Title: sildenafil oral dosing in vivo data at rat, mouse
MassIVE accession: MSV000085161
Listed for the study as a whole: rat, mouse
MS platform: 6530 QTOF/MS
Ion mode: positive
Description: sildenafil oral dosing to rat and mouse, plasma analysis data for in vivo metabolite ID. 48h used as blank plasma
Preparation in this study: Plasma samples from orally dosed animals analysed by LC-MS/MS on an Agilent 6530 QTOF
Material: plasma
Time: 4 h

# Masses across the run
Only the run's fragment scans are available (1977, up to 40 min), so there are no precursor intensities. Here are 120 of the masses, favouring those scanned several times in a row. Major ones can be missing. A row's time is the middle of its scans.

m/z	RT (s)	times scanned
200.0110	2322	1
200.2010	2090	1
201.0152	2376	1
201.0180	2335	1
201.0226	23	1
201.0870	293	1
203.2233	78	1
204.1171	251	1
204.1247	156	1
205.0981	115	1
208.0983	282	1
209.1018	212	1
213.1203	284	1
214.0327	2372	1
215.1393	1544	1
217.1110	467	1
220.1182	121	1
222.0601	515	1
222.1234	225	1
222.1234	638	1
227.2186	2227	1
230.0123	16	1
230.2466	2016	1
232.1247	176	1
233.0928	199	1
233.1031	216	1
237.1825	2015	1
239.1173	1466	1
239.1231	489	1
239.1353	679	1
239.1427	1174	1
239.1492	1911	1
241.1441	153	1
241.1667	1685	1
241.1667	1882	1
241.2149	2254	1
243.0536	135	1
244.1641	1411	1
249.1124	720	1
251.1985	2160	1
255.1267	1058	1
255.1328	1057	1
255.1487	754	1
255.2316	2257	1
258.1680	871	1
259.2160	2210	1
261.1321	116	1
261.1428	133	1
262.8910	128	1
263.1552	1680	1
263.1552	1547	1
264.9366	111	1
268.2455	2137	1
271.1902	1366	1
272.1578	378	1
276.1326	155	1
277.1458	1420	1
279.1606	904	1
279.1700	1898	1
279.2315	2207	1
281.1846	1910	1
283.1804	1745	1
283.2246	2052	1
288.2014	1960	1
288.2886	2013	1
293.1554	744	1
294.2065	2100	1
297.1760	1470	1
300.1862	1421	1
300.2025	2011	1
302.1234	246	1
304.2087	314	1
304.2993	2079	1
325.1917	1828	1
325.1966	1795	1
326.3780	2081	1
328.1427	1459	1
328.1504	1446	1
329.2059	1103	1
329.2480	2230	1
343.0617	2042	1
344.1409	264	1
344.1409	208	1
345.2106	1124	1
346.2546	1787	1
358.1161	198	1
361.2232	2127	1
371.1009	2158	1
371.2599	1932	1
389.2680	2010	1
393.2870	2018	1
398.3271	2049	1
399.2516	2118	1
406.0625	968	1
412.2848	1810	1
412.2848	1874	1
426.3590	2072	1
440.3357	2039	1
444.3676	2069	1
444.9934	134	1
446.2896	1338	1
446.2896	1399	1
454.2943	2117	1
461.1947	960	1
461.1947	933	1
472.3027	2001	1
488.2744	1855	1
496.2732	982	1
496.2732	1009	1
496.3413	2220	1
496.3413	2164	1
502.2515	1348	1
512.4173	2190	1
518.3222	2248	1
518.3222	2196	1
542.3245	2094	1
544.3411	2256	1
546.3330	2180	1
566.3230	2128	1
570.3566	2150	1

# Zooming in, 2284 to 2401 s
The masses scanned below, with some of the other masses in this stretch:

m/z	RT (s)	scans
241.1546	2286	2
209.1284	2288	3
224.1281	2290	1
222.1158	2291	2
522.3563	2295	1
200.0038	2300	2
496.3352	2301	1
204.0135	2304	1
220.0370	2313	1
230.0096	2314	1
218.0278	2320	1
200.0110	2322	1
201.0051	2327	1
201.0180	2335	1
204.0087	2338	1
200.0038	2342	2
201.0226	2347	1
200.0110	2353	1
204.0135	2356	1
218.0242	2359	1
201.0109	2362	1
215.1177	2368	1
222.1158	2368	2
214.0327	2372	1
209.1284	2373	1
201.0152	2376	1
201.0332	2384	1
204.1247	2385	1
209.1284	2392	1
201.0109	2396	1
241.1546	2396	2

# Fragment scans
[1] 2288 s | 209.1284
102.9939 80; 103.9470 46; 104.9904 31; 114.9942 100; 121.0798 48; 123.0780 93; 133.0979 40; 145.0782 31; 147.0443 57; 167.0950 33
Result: Ion formula probably C11H17N2O2+. Much of the strong signal is not assigned to this ion.

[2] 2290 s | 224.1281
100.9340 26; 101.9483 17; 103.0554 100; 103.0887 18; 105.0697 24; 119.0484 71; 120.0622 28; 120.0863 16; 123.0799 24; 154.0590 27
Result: Ion formula C12H18NO3+; adduct and structure open.
Annotated peaks:
  103.0554: C8H7+ (loss of C4H11NO3)
  105.0697: C8H9+ (loss of C4H9NO3)
  119.0484: C8H7O+ (loss of C4H11NO2)

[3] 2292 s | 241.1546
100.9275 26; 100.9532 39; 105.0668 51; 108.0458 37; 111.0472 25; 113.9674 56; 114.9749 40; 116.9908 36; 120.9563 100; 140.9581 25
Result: Ion formula probably C12H21N2O3+. A better scan would help confirm this. Much of the strong signal is not assigned to this ion.

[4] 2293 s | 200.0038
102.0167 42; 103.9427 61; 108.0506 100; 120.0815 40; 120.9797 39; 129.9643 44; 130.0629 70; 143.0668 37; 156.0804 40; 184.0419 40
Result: No confident match or formula.

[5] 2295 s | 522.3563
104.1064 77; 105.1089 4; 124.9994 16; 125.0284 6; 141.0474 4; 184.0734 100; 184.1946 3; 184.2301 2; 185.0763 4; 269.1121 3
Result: Lipid: LPC 18:1 (C26H52NO7P, [M+H]+).
Annotated peaks:
  104.1064: C5H14NO+
  124.9994: C2H6O4P+
  184.0734: C5H15NO4P+

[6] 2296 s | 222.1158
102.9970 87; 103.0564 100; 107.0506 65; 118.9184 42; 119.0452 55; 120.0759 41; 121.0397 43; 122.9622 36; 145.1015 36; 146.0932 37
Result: Low-mass fragments fit 145.1015 C11H13+.

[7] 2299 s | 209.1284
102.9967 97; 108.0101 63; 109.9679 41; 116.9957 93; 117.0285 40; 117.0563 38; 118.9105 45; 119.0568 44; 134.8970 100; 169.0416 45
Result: Unassigned.

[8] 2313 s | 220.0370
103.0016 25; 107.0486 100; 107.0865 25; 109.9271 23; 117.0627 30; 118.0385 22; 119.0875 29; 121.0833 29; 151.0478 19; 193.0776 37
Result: Ion formula probably C9H11KNO3+. Much of the strong signal is not assigned to this ion.

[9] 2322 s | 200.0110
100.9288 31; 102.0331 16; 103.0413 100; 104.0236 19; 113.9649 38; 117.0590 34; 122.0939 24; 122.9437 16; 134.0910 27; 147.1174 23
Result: Mass differences fit H3PO4 to 102.0331.

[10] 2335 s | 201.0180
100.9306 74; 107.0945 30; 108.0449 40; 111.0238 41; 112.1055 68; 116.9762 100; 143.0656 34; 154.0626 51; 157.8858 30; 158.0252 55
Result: Unknown.

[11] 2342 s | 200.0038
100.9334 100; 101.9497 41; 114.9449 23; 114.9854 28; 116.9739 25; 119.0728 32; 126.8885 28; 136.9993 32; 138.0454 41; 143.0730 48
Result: No confident match or formula.

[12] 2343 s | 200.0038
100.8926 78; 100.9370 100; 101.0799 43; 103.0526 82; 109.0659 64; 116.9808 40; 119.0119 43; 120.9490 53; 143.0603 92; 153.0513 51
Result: Not annotated.

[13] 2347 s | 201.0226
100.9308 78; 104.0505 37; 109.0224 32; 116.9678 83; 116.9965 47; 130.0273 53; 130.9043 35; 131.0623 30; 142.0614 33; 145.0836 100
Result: No annotation.

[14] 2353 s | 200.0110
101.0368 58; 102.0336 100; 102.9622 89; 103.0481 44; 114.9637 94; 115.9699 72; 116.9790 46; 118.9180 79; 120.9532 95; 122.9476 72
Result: Mass differences fit H3PO4 to 102.0336. Low-mass fragments fit 102.0336 C7H4N+.

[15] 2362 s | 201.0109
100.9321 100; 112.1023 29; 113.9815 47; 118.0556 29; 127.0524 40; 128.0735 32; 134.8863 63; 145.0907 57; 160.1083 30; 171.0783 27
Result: No confident match or formula.

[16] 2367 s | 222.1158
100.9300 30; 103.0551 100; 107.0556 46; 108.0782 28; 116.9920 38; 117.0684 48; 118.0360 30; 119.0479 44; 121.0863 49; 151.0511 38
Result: Low-mass fragments fit 121.0863 C5H13O3+.

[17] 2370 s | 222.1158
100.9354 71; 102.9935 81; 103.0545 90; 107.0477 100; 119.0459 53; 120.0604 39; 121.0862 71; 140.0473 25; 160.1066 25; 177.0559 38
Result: Low-mass fragments fit 121.0862 C5H13O3+.

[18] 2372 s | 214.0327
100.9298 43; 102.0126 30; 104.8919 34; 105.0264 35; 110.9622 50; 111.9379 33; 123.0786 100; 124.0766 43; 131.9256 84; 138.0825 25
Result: Not annotated.

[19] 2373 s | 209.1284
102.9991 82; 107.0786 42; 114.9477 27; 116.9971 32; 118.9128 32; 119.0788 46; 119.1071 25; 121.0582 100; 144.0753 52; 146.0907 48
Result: Low-mass fragments fit 119.1071 C6H15O2+.

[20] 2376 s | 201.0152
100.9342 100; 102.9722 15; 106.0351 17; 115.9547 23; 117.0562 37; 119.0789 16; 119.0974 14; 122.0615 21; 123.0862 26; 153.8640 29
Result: Unassigned.

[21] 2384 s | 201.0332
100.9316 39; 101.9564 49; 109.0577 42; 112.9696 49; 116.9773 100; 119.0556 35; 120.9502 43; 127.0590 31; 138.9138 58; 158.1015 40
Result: No confident match or formula.

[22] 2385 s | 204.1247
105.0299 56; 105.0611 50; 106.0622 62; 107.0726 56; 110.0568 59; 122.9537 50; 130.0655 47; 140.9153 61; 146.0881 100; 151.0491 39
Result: Low-mass fragments fit 130.0655 C9H8N+.

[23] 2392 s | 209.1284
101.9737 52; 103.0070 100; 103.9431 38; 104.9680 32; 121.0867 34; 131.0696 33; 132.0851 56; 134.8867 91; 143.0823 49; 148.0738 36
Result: Ion formula probably C11H17N2O2+. Much of the strong signal is not assigned to this ion.

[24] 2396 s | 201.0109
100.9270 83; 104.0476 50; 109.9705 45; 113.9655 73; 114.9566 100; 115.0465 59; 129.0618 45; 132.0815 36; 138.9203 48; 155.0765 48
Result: No annotation.

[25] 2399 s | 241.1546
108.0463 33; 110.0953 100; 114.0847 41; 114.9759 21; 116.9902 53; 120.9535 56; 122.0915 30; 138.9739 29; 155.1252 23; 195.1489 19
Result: Ion formula probably C12H21N2O3+. Much of the strong signal is not assigned to this ion.

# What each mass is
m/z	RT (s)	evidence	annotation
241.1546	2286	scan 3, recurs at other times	tentatively C12H21N2O3+ (the spectrum may be mixed) (perhaps background, or a peak's tail)
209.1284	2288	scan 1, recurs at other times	tentatively C11H17N2O2+ (the spectrum may be mixed) (perhaps background, or a peak's tail)
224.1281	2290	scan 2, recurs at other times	C12H18NO3+ (perhaps background, or a peak's tail)
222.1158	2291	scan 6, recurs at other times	not assigned (perhaps background, or a peak's tail)
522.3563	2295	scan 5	LPC 18:1, C26H52NO7P [M+H]+
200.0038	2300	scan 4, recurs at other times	not assigned (perhaps background, or a peak's tail)
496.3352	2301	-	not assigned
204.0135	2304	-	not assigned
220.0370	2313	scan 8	tentatively C9H11KNO3+ (the spectrum may be mixed)
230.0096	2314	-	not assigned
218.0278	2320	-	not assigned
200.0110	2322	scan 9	not assigned
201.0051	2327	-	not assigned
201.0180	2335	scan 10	not assigned
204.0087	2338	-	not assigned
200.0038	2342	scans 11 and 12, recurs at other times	not assigned (perhaps background, or a peak's tail)
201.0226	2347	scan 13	not assigned
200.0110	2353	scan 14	not assigned
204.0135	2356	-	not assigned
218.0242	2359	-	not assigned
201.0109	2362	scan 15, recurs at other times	not assigned (perhaps background, or a peak's tail)
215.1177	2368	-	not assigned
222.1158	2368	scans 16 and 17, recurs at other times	not assigned (perhaps background, or a peak's tail)
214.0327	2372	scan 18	not assigned
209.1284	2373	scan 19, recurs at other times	not assigned (perhaps background, or a peak's tail)
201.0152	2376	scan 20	not assigned
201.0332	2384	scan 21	not assigned
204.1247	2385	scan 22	not assigned
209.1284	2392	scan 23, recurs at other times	tentatively C11H17N2O2+ (the spectrum may be mixed) (perhaps background, or a peak's tail)
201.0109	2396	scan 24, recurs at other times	not assigned (perhaps background, or a peak's tail)
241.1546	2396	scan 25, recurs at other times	tentatively C12H21N2O3+ (the spectrum may be mixed) (perhaps background, or a peak's tail)